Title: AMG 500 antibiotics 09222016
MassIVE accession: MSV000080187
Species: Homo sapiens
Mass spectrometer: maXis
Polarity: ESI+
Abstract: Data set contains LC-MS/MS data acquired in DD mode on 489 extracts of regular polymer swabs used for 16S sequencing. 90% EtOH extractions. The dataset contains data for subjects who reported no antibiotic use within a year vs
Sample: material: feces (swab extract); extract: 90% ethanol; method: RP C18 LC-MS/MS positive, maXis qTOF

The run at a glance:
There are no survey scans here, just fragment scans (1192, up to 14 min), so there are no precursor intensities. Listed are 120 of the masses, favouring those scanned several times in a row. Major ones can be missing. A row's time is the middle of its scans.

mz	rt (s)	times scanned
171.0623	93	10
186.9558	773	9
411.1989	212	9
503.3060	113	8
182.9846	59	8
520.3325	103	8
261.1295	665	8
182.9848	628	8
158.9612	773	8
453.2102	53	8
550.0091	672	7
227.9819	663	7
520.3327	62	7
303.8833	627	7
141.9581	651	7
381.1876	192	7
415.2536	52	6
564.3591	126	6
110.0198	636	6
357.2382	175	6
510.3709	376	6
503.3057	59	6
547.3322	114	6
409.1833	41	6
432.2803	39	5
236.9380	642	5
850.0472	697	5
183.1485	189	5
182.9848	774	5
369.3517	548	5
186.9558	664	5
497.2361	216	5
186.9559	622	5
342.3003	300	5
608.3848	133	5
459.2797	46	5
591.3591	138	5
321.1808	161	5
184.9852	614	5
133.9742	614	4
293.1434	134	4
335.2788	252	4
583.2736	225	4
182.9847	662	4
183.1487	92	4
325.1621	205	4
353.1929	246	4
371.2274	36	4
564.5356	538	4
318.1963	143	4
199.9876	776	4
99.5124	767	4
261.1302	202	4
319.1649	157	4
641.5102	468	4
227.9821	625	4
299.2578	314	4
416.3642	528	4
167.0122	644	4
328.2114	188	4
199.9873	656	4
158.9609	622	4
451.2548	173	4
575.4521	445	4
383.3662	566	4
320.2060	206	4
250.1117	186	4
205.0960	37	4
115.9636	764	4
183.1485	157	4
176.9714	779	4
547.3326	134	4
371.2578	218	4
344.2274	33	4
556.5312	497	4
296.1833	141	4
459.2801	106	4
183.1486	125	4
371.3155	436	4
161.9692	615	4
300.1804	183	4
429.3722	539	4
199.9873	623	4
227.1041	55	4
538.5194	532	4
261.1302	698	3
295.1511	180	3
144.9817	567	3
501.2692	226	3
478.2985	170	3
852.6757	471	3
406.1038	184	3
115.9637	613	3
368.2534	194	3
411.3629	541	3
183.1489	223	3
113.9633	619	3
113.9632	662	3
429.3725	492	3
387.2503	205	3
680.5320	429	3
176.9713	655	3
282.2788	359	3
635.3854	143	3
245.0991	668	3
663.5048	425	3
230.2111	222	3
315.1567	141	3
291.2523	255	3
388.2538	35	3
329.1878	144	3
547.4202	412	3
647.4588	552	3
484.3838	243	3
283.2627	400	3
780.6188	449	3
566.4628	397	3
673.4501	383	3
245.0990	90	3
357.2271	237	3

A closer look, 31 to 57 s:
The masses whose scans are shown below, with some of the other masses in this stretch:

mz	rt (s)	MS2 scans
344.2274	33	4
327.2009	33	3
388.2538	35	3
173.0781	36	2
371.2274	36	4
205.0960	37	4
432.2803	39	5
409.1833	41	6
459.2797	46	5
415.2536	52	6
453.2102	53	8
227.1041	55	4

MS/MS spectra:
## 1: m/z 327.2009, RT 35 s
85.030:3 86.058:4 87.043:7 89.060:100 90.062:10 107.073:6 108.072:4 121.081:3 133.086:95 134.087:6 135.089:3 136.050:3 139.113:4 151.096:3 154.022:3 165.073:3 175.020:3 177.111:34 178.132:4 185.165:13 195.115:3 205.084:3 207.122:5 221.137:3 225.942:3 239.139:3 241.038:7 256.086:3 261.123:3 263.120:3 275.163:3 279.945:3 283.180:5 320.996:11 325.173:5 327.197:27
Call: heptaethylene glycol, OCCOCCOCCOCCOCCOCCOCCO; C14H30O8, [M+H]+. No standard was run. A better scan would help confirm this.
Chance of each structure for C14H30O8 [M+H]+: heptaethylene glycol, OCCOCCOCCOCCOCCOCCOCCO: 92% | not listed: 8%
Peak formulas, by exact mass: 87.043: C4H7O2+ | 89.060: C4H9O2+ | 133.086: C6H13O3+ | 177.111: C8H17O4+ | 207.122: C9H19O5+ | 327.197: C14H31O8+ (precursor)

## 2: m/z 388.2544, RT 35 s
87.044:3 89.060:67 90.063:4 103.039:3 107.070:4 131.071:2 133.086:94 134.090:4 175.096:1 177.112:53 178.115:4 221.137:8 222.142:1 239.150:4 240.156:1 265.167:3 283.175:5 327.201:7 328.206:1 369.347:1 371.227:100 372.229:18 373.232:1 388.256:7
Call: Octaethylene glycol, OCCOCCOCCOCCOCCOCCOCCOCCO; C16H34O9, [M+NH4]+. No standard was run.
Chance of each structure for C16H34O9 [M+NH4]+: Octaethylene glycol, OCCOCCOCCOCCOCCOCCOCCOCCO: 91% | not listed: 9%
Peak formulas, by exact mass: 89.060: C4H9O2+ | 133.086: C6H13O3+ | 177.112: C8H17O4+ | 283.175: C12H27O7+ | 327.201: C14H31O8+ loss of C2H7NO | 371.227: C16H35O9+ loss of NH3 | 388.256: C16H38NO9+ (precursor)

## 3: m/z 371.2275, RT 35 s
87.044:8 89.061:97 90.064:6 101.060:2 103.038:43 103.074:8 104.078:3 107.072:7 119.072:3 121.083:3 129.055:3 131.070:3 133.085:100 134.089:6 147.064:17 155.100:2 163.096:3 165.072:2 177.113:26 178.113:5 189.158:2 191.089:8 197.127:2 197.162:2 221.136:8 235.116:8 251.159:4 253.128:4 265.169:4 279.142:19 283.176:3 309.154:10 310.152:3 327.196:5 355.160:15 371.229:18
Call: Comes out with scan 2, and the two masses fit one molecule, C16H34O9, as [M+NH4]+ there and [M+H]+ here. That would make the ion C16H35O9+.
Peak formulas, by exact mass: 87.044: C4H7O2+ | 103.038: C4H7O3+ | 133.085: C6H13O3+ | 147.064: C6H11O4+ | 253.128: C10H21O7+ | 309.154: C13H25O8+ | 371.229: C16H35O9+ (precursor)

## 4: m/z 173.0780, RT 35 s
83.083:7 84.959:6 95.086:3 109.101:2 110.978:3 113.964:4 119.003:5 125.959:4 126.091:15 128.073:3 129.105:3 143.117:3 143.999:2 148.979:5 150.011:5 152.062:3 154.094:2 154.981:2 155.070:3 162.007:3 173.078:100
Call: Best ion formula, uncertain: C6H14NaO4+. The call may need more than this one scan.

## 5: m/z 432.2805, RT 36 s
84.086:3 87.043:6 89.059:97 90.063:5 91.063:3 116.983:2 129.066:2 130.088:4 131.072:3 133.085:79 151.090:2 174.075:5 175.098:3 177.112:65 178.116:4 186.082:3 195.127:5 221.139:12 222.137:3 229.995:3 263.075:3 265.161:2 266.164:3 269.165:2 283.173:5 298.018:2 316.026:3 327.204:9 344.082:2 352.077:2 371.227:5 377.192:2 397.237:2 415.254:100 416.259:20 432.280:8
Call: Likely Nonaethylene glycol, OCCOCCOCCOCCOCCOCCOCCOCCOCCO (C18H38O10, [M+NH4]+). Likely class: Organooxygen compounds.
Chance of each structure for C18H38O10 [M+NH4]+: Nonaethylene glycol, OCCOCCOCCOCCOCCOCCOCCOCCOCCO: 85% | not listed: 15%
Peak formulas, by exact mass: 89.059: C4H9O2+ | 133.085: C6H13O3+ | 174.075: C7H12NO4+ | 177.112: C8H17O4+ | 371.227: C16H35O9+ loss of C2H7NO | 415.254: C18H39O10+ loss of NH3 | 432.280: C18H42NO10+ (precursor)

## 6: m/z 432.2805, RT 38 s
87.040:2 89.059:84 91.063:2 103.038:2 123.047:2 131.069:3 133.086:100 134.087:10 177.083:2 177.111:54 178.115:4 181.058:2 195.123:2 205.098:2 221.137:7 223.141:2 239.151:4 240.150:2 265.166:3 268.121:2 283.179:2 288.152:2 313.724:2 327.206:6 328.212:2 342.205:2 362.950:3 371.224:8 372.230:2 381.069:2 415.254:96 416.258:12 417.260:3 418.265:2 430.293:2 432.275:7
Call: Likely Nonaethylene glycol, OCCOCCOCCOCCOCCOCCOCCOCCOCCO (C18H38O10, [M+NH4]+).
Chance of each structure for C18H38O10 [M+NH4]+: Nonaethylene glycol, OCCOCCOCCOCCOCCOCCOCCOCCOCCO: 85% | not listed: 15%
Peak formulas, by exact mass: 89.059: C4H9O2+ | 133.086: C6H13O3+ | 177.111: C8H17O4+ | 221.137: C10H21O5+ | 415.254: C18H39O10+ loss of NH3 | 432.275: C18H42NO10+ (precursor)

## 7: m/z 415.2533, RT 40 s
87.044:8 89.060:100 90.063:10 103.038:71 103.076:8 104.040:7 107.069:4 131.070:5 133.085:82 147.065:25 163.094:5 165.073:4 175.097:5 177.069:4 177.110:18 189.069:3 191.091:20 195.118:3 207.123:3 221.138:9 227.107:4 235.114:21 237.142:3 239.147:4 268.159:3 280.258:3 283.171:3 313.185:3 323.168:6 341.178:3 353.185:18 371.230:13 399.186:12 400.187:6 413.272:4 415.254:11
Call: Likely Nonaethylene glycol, OCCOCCOCCOCCOCCOCCOCCOCCOCCO or a close isomer (C18H38O10, [M+H]+). Likely class: Organooxygen compounds.
Chance of each structure for C18H38O10 [M+H]+: Nonaethylene glycol, OCCOCCOCCOCCOCCOCCOCCOCCOCCO: 47% | not listed: 53%
Peak formulas, by exact mass: 87.044: C4H7O2+ | 89.060: C4H9O2+ | 103.038: C4H7O3+ | 103.076: C5H11O2+ | 131.070: C6H11O3+ | 133.085: C6H13O3+ | 147.065: C6H11O4+ | 177.069: C14H9+ | 191.091: C8H15O5+ | 221.138: C10H21O5+ | 227.107: C15H15O2+ | 415.254: C18H39O10+ (precursor)

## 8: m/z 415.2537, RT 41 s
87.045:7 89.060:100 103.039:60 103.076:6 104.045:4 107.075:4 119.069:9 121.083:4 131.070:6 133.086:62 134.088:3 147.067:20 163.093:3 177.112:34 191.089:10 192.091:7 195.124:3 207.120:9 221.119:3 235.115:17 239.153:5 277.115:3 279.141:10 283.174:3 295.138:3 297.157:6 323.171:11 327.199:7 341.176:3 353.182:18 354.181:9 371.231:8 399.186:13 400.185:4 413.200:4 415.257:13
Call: Likely Nonaethylene glycol, OCCOCCOCCOCCOCCOCCOCCOCCOCCO (C18H38O10, [M+H]+). A better scan would help confirm this.
Chance of each structure for C18H38O10 [M+H]+: Nonaethylene glycol, OCCOCCOCCOCCOCCOCCOCCOCCOCCO: 76% | OCCOCCOCCOCC(COCCO)COCCOCCOCCO: 5% | not listed: 19%
Peak formulas, by exact mass: 89.060: C4H9O2+ | 103.039: C4H7O3+ | 103.076: C5H11O2+ | 131.070: C6H11O3+ | 133.086: C6H13O3+ | 177.112: C8H17O4+ | 415.257: C18H39O10+ (precursor)

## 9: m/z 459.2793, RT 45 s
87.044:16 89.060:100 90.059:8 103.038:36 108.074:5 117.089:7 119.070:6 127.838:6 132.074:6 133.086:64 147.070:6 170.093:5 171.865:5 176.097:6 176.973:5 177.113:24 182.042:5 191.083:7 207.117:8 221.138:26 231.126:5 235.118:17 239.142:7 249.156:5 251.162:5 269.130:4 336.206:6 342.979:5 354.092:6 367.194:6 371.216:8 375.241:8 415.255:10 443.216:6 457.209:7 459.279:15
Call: Likely decaethylene glycol, OCCOCCOCCOCCOCCOCCOCCOCCOCCOCCO (C20H42O11, [M+H]+).
Chance of each structure for C20H42O11 [M+H]+: decaethylene glycol, OCCOCCOCCOCCOCCOCCOCCOCCOCCOCCO: 82% | not listed: 18%
Peak formulas, by exact mass: 87.044: C4H7O2+ | 89.060: C4H9O2+ | 119.070: C5H11O3+ | 133.086: C6H13O3+ | 207.117: C16H15+ | 221.138: C10H21O5+ | 235.118: C10H19O6+ | 239.142: C17H19O+ | 415.255: C18H39O10+ loss of C2H4O | 459.279: C20H43O11+ (precursor)

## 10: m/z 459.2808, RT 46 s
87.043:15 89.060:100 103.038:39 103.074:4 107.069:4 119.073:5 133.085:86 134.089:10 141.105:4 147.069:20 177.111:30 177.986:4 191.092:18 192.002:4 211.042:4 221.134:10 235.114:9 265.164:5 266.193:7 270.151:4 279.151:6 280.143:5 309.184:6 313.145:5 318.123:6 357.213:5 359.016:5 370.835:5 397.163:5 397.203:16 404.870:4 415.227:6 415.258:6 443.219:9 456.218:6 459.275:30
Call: Likely decaethylene glycol, OCCOCCOCCOCCOCCOCCOCCOCCOCCOCCO (C20H42O11, [M+H]+). A better scan would help confirm this.
Chance of each structure for C20H42O11 [M+H]+: decaethylene glycol, OCCOCCOCCOCCOCCOCCOCCOCCOCCOCCO: 77% | not listed: 23%
Peak formulas, by exact mass: 87.043: C4H7O2+ | 89.060: C4H9O2+ | 103.038: C4H7O3+ | 107.069: C4H11O3+ | 133.085: C6H13O3+ | 177.111: C8H17O4+ | 191.092: C8H15O5+ | 265.164: C12H25O6+ | 357.213: C15H33O9+ | 459.275: C20H43O11+ (precursor)

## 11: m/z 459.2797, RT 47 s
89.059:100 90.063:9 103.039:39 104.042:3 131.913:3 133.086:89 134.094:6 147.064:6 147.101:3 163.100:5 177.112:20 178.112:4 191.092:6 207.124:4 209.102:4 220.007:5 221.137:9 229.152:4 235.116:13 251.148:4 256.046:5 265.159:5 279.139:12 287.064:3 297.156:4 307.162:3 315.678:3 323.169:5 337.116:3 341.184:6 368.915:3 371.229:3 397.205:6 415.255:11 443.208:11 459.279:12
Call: Likely decaethylene glycol, OCCOCCOCCOCCOCCOCCOCCOCCOCCOCCO (C20H42O11, [M+H]+).
Chance of each structure for C20H42O11 [M+H]+: decaethylene glycol, OCCOCCOCCOCCOCCOCCOCCOCCOCCOCCO: 74% | not listed: 26%
Peak formulas, by exact mass: 89.059: C4H9O2+ | 103.039: C4H7O3+ | 133.086: C6H13O3+ | 147.064: C6H11O4+ | 177.112: C8H17O4+ | 191.092: C8H15O5+ | 209.102: C8H17O6+ | 221.137: C10H21O5+ | 235.116: C10H19O6+ | 397.205: C17H33O10+ | 459.279: C20H43O11+ (precursor)

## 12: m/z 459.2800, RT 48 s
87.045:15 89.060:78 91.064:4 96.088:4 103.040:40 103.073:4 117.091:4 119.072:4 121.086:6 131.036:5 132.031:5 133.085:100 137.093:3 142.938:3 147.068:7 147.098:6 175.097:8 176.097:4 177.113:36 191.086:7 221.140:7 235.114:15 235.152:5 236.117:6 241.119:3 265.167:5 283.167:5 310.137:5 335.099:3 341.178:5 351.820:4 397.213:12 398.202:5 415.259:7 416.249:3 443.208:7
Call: Likely decaethylene glycol, OCCOCCOCCOCCOCCOCCOCCOCCOCCOCCO (C20H42O11, [M+H]+). A better scan would help confirm this.
Chance of each structure for C20H42O11 [M+H]+: decaethylene glycol, OCCOCCOCCOCCOCCOCCOCCOCCOCCOCCO: 76% | not listed: 24%
Peak formulas, by exact mass: 89.060: C4H9O2+ | 121.086: C5H13O3+ | 133.085: C6H13O3+ | 235.152: C11H23O5+

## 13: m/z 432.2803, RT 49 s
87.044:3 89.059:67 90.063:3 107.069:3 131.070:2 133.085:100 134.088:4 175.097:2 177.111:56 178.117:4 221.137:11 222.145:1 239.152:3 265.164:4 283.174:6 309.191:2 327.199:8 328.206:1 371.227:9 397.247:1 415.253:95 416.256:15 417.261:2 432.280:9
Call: Likely Nonaethylene glycol, OCCOCCOCCOCCOCCOCCOCCOCCOCCO (C18H38O10, [M+NH4]+).
Chance of each structure for C18H38O10 [M+NH4]+: Nonaethylene glycol, OCCOCCOCCOCCOCCOCCOCCOCCOCCO: 86% | not listed: 14%
Peak formulas, by exact mass: 89.059: C4H9O2+ | 133.085: C6H13O3+ | 177.111: C8H17O4+ | 221.137: C10H21O5+ | 283.174: C12H27O7+ | 327.199: C14H31O8+ | 371.227: C16H35O9+ loss of C2H7NO | 415.253: C18H39O10+ loss of NH3 | 432.280: C18H42NO10+ (precursor)

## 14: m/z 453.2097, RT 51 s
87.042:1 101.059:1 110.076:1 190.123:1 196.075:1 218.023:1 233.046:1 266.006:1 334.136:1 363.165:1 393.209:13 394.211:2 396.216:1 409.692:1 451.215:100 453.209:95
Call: Elutes with scan 7, and together they fit one molecule, C18H38O10, as [M+H]+ there and [M+K]+ here. The ion is then C18H38KO10+.

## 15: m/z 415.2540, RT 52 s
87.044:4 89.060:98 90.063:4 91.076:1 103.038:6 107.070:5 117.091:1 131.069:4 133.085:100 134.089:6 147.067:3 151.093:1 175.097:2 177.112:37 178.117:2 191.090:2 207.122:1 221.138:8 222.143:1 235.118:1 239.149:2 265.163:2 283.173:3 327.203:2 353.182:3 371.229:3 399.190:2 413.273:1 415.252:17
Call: Nonaethylene glycol, C18H38O10, [M+H]+, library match (level 2). SMILES OCCOCCOCCOCCOCCOCCOCCOCCOCCO.
Peak formulas, by exact mass: 87.044: C4H7O2+ | 89.060: C4H9O2+ | 91.076: C4H11O2+ | 107.070: C4H11O3+ | 133.085: C6H13O3+ | 177.112: C8H17O4+ | 221.138: C10H21O5+ | 239.149: C10H23O6+ | 265.163: C12H25O6+ | 415.252: C18H39O10+ (precursor)

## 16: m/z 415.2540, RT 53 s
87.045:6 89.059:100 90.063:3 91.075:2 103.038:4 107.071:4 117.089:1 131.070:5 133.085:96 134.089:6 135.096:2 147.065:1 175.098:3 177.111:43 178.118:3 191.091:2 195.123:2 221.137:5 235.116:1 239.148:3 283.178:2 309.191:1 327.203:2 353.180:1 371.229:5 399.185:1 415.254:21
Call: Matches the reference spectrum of Nonaethylene glycol. Formula C18H38O10, ion [M+H]+, structure OCCOCCOCCOCCOCCOCCOCCOCCOCCO.
Peak formulas, by exact mass: 87.045: C4H7O2+ | 89.059: C4H9O2+ | 91.075: C4H11O2+ | 107.071: C4H11O3+ | 131.070: C6H11O3+ | 133.085: C6H13O3+ | 177.111: C8H17O4+ | 195.123: C8H19O5+ | 239.148: C10H23O6+ | 309.191: C14H29O7+ | 415.254: C18H39O10+ (precursor)

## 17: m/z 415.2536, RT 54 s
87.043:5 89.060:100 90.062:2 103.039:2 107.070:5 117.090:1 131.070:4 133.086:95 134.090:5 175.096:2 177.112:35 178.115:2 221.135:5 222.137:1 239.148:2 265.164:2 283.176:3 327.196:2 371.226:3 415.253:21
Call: [M+H]+ of Nonaethylene glycol (C18H38O10); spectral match. OCCOCCOCCOCCOCCOCCOCCOCCOCCO.
Peak formulas, by exact mass: 89.060: C4H9O2+ | 107.070: C4H11O3+ | 131.070: C6H11O3+ | 133.086: C6H13O3+ | 175.096: C8H15O4+ | 177.112: C8H17O4+ | 239.148: C10H23O6+ | 265.164: C12H25O6+ | 371.226: C16H35O9+ loss of C2H4O | 415.253: C18H39O10+ (precursor)

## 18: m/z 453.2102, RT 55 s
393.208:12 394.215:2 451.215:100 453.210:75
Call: This mass peaks at the same time as that of scan 7, and the two masses fit one molecule, C18H38O10, as [M+H]+ there and [M+K]+ here. The ion is then C18H38KO10+.

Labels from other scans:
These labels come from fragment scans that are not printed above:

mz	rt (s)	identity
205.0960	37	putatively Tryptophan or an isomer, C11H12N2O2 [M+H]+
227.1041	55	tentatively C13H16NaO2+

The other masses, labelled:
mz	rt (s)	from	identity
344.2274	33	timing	probably [M+NH4]+ of the molecule that gives 327.2009 (likely heptaethylene glycol), usually a lab contaminant
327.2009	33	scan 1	likely heptaethylene glycol, C14H30O8 [M+H]+, usually a lab contaminant
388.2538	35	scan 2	Octaethylene glycol, C16H34O9 [M+NH4]+, usually a lab contaminant
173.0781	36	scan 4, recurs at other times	tentatively C6H14NaO4+ (perhaps background, or a peak's tail)
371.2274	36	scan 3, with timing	probably [M+H]+ of the molecule that gives 388.2538 (Octaethylene glycol), usually a lab contaminant
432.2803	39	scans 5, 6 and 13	likely Nonaethylene glycol, C18H38O10 [M+NH4]+, usually a lab contaminant
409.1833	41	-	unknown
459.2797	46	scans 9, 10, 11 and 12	likely decaethylene glycol, C20H42O11 [M+H]+, usually a lab contaminant
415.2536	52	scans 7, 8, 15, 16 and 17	likely Nonaethylene glycol or an isomer, C18H38O10 [M+H]+, usually a lab contaminant
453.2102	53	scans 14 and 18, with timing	probably [M+K]+ of the molecule that gives 415.2536 (likely Nonaethylene glycol or an isomer), usually a lab contaminant

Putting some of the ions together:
- At 33 s, 2 masses probably come from one molecule, likely heptaethylene glycol (C14H30O8), usually a lab contaminant: 327.2009 [M+H]+ and 344.2274 [M+NH4]+.
- At 35 s, 2 masses probably come from one molecule, Octaethylene glycol (C16H34O9), usually a lab contaminant: 388.2538 [M+NH4]+ and 371.2274 [M+H]+.
- At 52 s, 2 masses probably come from one molecule, likely Nonaethylene glycol or an isomer (C18H38O10), usually a lab contaminant: 415.2536 [M+H]+ and 453.2102 [M+K]+.